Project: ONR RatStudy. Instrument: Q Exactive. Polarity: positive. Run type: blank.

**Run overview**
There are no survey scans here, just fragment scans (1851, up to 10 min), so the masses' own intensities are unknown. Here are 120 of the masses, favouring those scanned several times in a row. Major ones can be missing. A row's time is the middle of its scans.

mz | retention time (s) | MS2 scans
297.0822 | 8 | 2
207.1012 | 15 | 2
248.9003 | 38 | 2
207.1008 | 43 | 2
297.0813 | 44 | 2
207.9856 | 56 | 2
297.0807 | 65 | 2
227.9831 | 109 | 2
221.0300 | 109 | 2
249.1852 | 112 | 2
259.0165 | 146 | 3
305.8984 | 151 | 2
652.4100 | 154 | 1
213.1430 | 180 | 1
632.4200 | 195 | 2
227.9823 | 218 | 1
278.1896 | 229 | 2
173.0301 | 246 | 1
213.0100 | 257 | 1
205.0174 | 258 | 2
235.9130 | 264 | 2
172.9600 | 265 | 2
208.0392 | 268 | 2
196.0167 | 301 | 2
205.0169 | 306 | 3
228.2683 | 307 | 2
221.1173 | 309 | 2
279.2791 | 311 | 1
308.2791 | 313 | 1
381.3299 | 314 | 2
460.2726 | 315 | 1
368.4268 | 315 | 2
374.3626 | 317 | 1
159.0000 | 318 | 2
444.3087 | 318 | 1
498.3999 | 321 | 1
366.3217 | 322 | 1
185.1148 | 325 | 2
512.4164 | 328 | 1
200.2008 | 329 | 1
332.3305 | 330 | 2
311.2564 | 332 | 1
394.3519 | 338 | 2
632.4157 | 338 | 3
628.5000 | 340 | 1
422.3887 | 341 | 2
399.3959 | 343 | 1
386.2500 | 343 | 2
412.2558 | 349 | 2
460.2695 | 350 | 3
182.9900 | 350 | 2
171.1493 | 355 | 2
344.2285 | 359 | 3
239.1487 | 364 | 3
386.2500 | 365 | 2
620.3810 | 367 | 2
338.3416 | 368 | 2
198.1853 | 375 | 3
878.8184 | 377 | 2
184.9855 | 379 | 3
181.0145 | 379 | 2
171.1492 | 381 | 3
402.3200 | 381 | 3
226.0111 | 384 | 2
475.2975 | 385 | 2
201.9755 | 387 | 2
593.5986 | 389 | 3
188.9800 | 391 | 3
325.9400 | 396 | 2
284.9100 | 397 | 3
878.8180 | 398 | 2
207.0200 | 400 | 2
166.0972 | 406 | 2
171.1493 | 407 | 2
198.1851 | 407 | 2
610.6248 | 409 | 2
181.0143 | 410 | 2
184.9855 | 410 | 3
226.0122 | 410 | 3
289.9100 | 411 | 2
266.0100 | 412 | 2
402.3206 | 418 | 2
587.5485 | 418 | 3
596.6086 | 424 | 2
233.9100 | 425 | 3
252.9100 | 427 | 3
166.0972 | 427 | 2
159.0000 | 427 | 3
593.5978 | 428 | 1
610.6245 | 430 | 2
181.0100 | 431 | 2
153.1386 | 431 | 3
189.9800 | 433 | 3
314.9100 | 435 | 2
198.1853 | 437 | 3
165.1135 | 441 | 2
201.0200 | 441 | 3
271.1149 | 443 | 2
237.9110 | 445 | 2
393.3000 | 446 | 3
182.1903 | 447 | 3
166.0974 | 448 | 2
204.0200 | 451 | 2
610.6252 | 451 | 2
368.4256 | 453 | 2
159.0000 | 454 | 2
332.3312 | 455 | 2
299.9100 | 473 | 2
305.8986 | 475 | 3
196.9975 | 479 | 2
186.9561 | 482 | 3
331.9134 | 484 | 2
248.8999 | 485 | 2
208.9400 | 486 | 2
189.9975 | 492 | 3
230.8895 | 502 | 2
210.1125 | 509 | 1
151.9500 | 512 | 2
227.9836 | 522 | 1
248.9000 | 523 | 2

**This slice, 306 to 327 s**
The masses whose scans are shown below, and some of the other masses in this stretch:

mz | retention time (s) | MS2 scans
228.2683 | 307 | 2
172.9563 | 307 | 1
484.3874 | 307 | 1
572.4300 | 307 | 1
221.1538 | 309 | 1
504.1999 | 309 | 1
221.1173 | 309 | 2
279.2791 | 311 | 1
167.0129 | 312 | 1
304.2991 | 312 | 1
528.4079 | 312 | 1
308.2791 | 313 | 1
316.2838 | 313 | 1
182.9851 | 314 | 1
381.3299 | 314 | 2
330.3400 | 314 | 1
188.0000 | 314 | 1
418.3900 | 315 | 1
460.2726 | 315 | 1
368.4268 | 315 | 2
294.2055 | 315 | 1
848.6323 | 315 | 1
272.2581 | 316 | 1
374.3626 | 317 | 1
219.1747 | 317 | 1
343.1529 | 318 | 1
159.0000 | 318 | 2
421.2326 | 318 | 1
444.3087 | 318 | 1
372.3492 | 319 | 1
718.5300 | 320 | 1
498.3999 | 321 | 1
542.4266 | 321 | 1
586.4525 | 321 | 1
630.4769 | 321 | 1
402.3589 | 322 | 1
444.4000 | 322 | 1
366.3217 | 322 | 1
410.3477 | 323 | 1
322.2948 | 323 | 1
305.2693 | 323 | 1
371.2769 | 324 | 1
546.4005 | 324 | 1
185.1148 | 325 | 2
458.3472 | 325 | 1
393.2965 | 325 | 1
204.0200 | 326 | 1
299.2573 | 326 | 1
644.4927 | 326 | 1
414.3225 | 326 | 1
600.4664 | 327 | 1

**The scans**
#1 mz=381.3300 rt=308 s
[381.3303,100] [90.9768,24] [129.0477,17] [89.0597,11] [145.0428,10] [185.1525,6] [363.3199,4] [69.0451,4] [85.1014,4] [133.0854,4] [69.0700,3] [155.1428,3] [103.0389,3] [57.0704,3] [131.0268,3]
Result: Losses from the precursor: H2O to 363.3199. Small ions: 103.0389 C4H7O3+, 89.0597 C4H9O2+, 85.1014 C6H13+, 69.0700 C5H9+, 69.0451 C3H5N2+, 57.0704 C4H9+. No confident formula. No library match.

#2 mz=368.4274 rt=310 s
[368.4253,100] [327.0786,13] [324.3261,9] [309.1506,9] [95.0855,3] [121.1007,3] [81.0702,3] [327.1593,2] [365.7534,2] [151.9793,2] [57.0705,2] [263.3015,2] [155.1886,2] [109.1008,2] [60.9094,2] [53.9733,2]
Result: Small ions: 95.0855 C7H11+, 81.0702 C6H9+, 57.0705 C4H9+. No confident formula. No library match.

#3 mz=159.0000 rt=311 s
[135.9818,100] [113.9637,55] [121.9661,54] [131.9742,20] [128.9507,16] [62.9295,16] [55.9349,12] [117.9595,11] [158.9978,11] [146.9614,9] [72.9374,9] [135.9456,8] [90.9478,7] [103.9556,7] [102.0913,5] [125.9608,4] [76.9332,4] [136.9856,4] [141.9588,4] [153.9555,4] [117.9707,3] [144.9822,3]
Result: Reads as inorganic or metal-containing ion. Confidence 0.80.

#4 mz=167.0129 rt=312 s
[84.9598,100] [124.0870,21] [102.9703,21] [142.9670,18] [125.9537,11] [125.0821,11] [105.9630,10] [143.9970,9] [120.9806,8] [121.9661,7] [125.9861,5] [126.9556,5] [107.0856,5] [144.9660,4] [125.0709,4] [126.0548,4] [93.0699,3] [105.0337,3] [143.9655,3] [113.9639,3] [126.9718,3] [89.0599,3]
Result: Likely calcium adduct ion: CaC5H7N2O2+. Confidence 0.89.

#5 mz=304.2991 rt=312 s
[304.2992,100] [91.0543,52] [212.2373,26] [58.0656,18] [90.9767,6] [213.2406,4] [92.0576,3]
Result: Tentatively Benzododecinium, CCCCCCCCCCCC[N+](C)(C)Cc1ccccc1 or a related isomer (C21H38N, [M]+). Confidence 0.67. Class: Benzene and substituted derivatives.
Peak assignments: 58.0656: C3H8N+; 91.0543: C7H7+; 212.2373: C14H30N+ loss of C7H8; 304.2992: C21H38N+ (precursor)

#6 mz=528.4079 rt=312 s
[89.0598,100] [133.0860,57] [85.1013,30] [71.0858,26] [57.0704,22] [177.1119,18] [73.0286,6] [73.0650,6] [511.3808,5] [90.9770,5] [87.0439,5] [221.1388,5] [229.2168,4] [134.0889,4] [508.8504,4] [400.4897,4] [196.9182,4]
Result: [M+NH4]+ of C26H54O9; probably CCCCCCCCCCOCCOCCOCCOCCOCCOCCOCCOCCO or a near isomer. Confidence 0.70. Class: Organooxygen compounds.
Peak assignments: 57.0704: C4H9+; 71.0858: C5H11+; 73.0286: C3H5O2+; 73.0650: C4H9O+; 85.1013: C6H13+; 87.0439: C4H7O2+; 89.0598: C4H9O2+; 133.0860: C6H13O3+; 177.1119: C8H17O4+; 221.1388: C10H21O5+; 229.2168: C14H29O2+; 511.3808: C26H55O9+ loss of NH3

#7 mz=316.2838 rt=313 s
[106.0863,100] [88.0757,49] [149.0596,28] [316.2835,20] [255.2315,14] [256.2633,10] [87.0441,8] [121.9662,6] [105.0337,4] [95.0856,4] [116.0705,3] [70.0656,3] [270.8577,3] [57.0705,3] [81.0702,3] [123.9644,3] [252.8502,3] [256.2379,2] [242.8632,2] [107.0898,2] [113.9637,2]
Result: [M+H]+ of C18H37NO3; probably N,N-bis(2-hydroxyethyl)tetradecanamide, CCCCCCCCCCCCCC(=O)N(CCO)CCO or a near isomer. Confidence 0.70. Class: Fatty Acyls.
Peak assignments: 87.0441: C4H7O2+; 88.0757: C4H10NO+; 106.0863: C4H12NO2+; 255.2315: C16H31O2+ loss of C2H7NO; 256.2633: C16H34NO+ loss of C2H4O2; 316.2835: C18H38NO3+ (precursor)

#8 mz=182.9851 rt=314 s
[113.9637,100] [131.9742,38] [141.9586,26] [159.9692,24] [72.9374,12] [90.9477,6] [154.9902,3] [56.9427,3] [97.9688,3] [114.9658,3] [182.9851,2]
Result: Reads as inorganic or metal-containing ion. Confidence 0.80.

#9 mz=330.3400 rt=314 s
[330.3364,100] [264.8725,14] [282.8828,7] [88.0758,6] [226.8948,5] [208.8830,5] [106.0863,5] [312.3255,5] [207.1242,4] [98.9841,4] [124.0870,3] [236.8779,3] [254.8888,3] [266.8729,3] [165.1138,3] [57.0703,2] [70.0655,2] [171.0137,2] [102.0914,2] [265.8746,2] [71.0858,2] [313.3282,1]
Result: Small ions: 106.0863 C4H12NO2+, 88.0758 C4H10NO+, 71.0858 C5H11+, 70.0655 C4H8N+, 57.0703 C4H9+. No confident formula. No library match.

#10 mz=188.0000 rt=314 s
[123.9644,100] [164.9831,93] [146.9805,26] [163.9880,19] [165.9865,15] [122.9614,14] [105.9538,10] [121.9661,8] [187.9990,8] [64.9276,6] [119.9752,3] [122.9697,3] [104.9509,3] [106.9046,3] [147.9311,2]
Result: Reads as inorganic or metal-containing ion. Confidence 0.80.

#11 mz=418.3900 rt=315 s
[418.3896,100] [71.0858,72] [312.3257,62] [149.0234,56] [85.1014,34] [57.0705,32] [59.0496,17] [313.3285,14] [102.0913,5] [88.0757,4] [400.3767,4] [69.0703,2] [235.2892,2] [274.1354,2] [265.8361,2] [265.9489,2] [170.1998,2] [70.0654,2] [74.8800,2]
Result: Small ions: 88.0757 C4H10NO+, 85.1014 C6H13+, 71.0858 C5H11+, 59.0496 C3H7O+, 57.0705 C4H9+. No confident formula. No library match.

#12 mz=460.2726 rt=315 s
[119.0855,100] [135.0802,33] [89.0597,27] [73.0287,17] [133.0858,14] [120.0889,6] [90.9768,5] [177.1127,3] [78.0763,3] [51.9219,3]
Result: Small ions: 119.0855 C9H11+, 89.0597 C4H9O2+, 73.0287 C3H5O2+. No confident formula. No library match.

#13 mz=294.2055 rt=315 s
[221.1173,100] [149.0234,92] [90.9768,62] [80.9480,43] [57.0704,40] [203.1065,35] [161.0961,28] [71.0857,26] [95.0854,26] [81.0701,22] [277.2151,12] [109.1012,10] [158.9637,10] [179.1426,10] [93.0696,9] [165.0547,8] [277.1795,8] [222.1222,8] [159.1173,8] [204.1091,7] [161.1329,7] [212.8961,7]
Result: Composition C17H28NO3+; not identified further. Confidence 0.96.
Peak assignments: 57.0704: C4H9+; 71.0857: C5H11+; 81.0701: C6H9+; 93.0696: C7H9+; 95.0854: C7H11+; 109.1012: C8H13+; 149.0234: C8H5O3+; 159.1173: C12H15+; 161.0961: C11H13O+; 161.1329: C12H17+; 165.0547: C9H9O3+; 179.1426: C12H19O+; 221.1173: C13H17O3+ loss of C4H11N; 277.1795: C17H25O3+ loss of NH3

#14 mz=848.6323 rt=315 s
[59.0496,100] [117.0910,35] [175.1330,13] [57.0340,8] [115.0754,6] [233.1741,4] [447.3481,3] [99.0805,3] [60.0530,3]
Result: Likely CC(O)COC(C)COC(C)COC(C)COC(C)COC(C)COC(C)COC(C)COC(C)COC(C)COC(C)COC(C)COC(C)COC(C)CO (C42H86O15, [M+NH4]+). Confidence 0.78. Class: Organooxygen compounds.
Peak assignments: 57.0340: C3H5O+; 59.0496: C3H7O+; 115.0754: C6H11O2+; 117.0910: C6H13O2+; 175.1330: C9H19O3+
Possible structures for C42H86O15 [M+NH4]+ (probability): CC(O)COC(C)COC(C)COC(C)COC(C)COC(C)COC(C)COC(C)COC(C)COC(C)COC(C)COC(C)COC(C)COC(C)CO, p=78%; none of these, p=22%

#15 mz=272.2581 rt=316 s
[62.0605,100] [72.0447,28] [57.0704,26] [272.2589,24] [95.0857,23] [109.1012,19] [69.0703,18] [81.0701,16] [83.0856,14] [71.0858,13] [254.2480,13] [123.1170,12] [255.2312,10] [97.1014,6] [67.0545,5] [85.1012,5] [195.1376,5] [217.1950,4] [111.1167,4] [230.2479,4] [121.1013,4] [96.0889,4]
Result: N-acylethanolamine; NAE 14:0; C16H33NO2; [M+H]+. The spectrum gives chain length, not branching or attachment site.
Peak assignments: 57.0704: C4H9+; 62.0605: C2H8NO+; 67.0545: C5H7+; 69.0703: C5H9+; 71.0858: C5H11+; 72.0447: C3H6NO+; 81.0701: C6H9+; 83.0856: C6H11+; 85.1012: C6H13+; 95.0857: C7H11+; 97.1014: C7H13+; 109.1012: C8H13+; 111.1167: C8H15+; 123.1170: C9H15+; 254.2480: C16H32NO+ loss of H2O; 255.2312: C16H31O2+ loss of NH3; 272.2589: C16H34NO2+ (precursor)

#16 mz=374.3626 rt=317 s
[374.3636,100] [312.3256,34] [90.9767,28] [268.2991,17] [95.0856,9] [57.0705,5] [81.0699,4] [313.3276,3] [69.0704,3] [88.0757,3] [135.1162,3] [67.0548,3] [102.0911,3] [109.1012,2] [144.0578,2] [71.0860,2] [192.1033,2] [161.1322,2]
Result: Small ions: 109.1012 C8H13+, 95.0856 C7H11+, 88.0757 C4H10NO+, 81.0699 C6H9+, 71.0860 C5H11+, 69.0704 C5H9+, 67.0548 C5H7+, 57.0705 C4H9+. No confident formula. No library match.

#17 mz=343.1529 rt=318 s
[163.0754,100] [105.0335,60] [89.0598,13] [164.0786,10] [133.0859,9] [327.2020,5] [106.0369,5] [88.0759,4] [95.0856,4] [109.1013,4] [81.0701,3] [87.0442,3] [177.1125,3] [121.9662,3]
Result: [M+H]+ of C20H22O5; best candidate, uncertain: Di(propylene glycol) dibenzoate, CC(COCC(C)OC(=O)c1ccccc1)OC(=O)c1ccccc1. Confidence 0.59. Class: Benzene and substituted derivatives.
Peak assignments: 105.0335: C7H5O+; 163.0754: C10H11O2+
Possible structures for C20H22O5 [M+H]+ (probability): Di(propylene glycol) dibenzoate, CC(COCC(C)OC(=O)c1ccccc1)OC(=O)c1ccccc1, p=59%; 2-(2-benzoyloxypropoxy)propyl benzoate, CC(COC(=O)c1ccccc1)OCC(C)OC(=O)c1ccccc1, p=11%; 3-(3-benzoyloxypropoxy)propyl benzoate, O=C(OCCCOCCCOC(=O)c1ccccc1)c1ccccc1, p=10%; 2-(1-benzoyloxypropan-2-yloxy)propyl benzoate, CC(COC(=O)c1ccccc1)OC(C)COC(=O)c1ccccc1, p=9%; none of these, p=11%

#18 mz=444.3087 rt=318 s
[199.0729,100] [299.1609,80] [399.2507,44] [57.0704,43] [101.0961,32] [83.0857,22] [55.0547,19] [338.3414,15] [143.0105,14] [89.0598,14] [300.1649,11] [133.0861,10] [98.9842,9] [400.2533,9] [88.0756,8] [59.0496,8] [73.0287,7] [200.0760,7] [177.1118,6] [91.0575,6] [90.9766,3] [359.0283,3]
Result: Ion C20H47NO7P+, likely [M+NH4]+ of C20H43O7P; structure open. Confidence 0.82.
Peak assignments: 55.0547: C4H7+; 57.0704: C4H9+; 59.0496: C3H7O+; 73.0287: C3H5O2+; 83.0857: C6H11+; 89.0598: C4H9O2+; 98.9842: H4O4P+; 101.0961: C6H13O+; 133.0861: C6H13O3+; 143.0105: C2H8O5P+; 177.1118: C8H17O4+; 199.0729: C6H16O5P+; 299.1609: C12H28O6P+; 399.2507: C18H40O7P+ loss of C2H7N
Possible structures for C20H43O7P [M+NH4]+ (probability): CCCCCCOCCOP(=O)(OCCOCCCC)OCCOCCCC (in silico), p=10%; none of these, p=90%

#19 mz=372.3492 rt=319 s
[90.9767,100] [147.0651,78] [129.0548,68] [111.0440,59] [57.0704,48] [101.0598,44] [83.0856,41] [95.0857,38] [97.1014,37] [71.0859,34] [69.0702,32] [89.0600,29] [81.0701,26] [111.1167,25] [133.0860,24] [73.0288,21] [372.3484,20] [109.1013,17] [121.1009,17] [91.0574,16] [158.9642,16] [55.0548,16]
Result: Composition C22H46NO3+; not identified further. Confidence 0.91.
Peak assignments: 55.0548: C4H7+; 57.0704: C4H9+; 69.0702: C5H9+; 71.0859: C5H11+; 73.0288: C3H5O2+; 81.0701: C6H9+; 83.0856: C6H11+; 95.0857: C7H11+; 97.1014: C7H13+; 101.0598: C5H9O2+; 109.1013: C8H13+; 111.0440: C6H7O2+; 111.1167: C8H15+; 121.1009: C9H13+; 129.0548: C6H9O3+; 372.3484: C22H46NO3+ (precursor)

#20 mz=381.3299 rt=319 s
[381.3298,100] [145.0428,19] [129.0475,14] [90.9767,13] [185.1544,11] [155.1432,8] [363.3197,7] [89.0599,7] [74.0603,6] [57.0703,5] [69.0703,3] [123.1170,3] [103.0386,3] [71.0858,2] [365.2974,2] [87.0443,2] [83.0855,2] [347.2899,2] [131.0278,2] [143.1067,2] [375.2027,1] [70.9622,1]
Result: Losses from the precursor: H2O to 363.3197. Small ions: 123.1170 C9H15+, 103.0386 C4H7O3+, 89.0599 C4H9O2+, 87.0443 C4H7O2+, 83.0855 C6H11+, 74.0603 C3H8NO+, 71.0858 C5H11+, 69.0703 C5H9+, 57.0703 C4H9+. No confident formula. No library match.

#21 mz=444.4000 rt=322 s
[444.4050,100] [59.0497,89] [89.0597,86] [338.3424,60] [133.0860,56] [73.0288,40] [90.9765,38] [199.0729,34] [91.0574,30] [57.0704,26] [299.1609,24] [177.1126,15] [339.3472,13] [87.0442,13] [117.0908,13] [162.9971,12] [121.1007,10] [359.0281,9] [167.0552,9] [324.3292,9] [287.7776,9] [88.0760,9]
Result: Small ions: 89.0597 C4H9O2+, 88.0760 C4H10NO+, 87.0442 C4H7O2+, 73.0288 C3H5O2+, 59.0497 C3H7O+, 57.0704 C4H9+. No confident formula. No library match.

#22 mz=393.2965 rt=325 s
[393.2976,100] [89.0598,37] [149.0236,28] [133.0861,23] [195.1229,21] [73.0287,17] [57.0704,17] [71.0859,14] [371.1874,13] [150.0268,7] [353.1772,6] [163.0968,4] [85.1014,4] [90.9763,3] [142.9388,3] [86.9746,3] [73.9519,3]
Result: Ion C22H42NaO4+, likely [M+Na]+ of C22H42O4; structure open. Confidence 0.93.
Peak assignments: 57.0704: C4H9+; 71.0859: C5H11+; 73.0287: C3H5O2+; 85.1014: C6H13+; 163.0968: C7H15O4+; 393.2976: C22H42NaO4+ (precursor)
Possible structures for C22H42O4 [M+Na]+ (probability): Dioctyl adipate, CCCCCCCCOC(=O)CCCCC(=O)OCCCCCCCC, p=13%; bis(6-methylheptyl) hexanedioate, CC(C)CCCCCOC(=O)CCCCC(=O)OCCCCCC(C)C, p=4%; 1-O-butyl 10-O-octyl decanedioate, CCCCCCCCOC(=O)CCCCCCCCC(=O)OCCCC, p=3%; Di(2-ethylhexyl) adipate, CCCCC(CC)COC(=O)CCCCC(=O)OCC(CC)CCCC, p=3%; none of these, p=77%

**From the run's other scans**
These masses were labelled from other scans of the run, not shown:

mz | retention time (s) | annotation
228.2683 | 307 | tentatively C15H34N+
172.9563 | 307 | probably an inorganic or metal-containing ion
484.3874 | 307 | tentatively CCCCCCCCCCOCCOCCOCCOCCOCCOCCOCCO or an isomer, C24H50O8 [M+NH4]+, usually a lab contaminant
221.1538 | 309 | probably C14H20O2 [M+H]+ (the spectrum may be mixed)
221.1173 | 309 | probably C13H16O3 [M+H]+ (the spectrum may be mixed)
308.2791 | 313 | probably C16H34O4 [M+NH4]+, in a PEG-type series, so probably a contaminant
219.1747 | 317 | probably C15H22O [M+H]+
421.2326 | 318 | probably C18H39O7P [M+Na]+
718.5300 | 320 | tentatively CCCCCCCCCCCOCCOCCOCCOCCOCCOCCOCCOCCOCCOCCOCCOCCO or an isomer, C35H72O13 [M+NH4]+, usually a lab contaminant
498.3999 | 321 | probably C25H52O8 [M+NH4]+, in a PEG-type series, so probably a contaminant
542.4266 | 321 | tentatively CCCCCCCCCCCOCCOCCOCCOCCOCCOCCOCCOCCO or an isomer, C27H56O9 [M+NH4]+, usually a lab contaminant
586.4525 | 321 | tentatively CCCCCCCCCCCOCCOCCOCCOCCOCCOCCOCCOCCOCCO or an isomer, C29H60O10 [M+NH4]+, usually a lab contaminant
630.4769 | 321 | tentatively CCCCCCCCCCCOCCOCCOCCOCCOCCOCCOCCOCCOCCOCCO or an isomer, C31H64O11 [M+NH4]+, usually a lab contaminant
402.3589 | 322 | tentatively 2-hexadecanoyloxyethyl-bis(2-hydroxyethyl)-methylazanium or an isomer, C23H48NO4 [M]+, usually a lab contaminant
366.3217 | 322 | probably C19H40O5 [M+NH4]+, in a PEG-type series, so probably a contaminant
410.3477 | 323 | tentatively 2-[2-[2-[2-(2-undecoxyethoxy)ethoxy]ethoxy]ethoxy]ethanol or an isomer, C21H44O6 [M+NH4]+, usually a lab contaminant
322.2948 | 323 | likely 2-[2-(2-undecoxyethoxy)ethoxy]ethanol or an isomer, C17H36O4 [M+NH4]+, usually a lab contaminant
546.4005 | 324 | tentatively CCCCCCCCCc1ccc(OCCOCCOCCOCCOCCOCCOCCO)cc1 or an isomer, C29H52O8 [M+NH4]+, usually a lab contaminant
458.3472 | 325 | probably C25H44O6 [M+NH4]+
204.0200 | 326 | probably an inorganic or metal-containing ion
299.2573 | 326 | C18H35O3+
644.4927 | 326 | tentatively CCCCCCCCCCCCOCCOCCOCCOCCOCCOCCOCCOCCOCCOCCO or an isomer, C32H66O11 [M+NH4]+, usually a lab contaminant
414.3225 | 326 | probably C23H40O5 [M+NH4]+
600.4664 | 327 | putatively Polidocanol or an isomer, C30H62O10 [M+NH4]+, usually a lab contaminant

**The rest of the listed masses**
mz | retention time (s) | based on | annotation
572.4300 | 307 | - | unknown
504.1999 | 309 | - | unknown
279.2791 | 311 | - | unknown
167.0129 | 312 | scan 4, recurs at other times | probably a calcium adduct ion (perhaps background, or a peak's tail)
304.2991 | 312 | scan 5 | tentatively Benzododecinium or an isomer, C21H38N [M]+, usually a lab contaminant
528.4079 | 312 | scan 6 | likely CCCCCCCCCCOCCOCCOCCOCCOCCOCCOCCOCCO or an isomer, C26H54O9 [M+NH4]+, usually a lab contaminant
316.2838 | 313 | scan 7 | likely N,N-bis(2-hydroxyethyl)tetradecanamide or an isomer, C18H37NO3 [M+H]+, usually a lab contaminant
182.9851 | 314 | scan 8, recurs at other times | probably an inorganic or metal-containing ion (perhaps background, or a peak's tail)
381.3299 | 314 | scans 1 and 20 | unknown
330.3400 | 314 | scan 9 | unknown
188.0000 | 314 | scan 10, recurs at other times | probably an inorganic or metal-containing ion (perhaps background, or a peak's tail)
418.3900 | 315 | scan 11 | unknown
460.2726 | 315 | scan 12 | unknown
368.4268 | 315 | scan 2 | unknown
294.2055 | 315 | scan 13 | C17H28NO3+
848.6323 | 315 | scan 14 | likely CC(O)COC(C)COC(C)COC(C)COC(C)COC(C)COC(C)COC(C)COC(C)COC(C)COC(C)COC(C)COC(C)COC(C)CO, C42H86O15 [M+NH4]+, usually a lab contaminant
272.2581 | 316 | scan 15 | NAE 14:0, C16H33NO2 [M+H]+
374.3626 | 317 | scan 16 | unknown
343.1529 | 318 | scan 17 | tentatively Di(propylene glycol) dibenzoate, C20H22O5 [M+H]+, usually a lab contaminant
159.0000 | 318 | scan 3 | probably an inorganic or metal-containing ion
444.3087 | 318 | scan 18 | probably C20H43O7P [M+NH4]+
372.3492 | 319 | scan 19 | C22H46NO3+
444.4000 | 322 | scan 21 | unknown
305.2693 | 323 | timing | probably [M+H]+ of the molecule that gives 322.2948 (likely 2-[2-(2-undecoxyethoxy)ethoxy]ethanol or an isomer), usually a lab contaminant
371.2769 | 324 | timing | probably [M+Na]+ of the molecule that gives 366.3217 (C19H40O5), in a PEG-type series, so probably a contaminant
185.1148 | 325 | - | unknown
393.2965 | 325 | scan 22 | probably C22H42O4 [M+Na]+

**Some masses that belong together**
- At 322 s, 2 masses probably come from one molecule, C19H40O5, in a PEG-type series, so probably a contaminant: 366.3217 [M+NH4]+ and 371.2769 [M+Na]+.
- At 323 s, 2 masses probably come from one molecule, likely 2-[2-(2-undecoxyethoxy)ethoxy]ethanol or an isomer (C17H36O4), usually a lab contaminant: 322.2948 [M+NH4]+ and 305.2693 [M+H]+.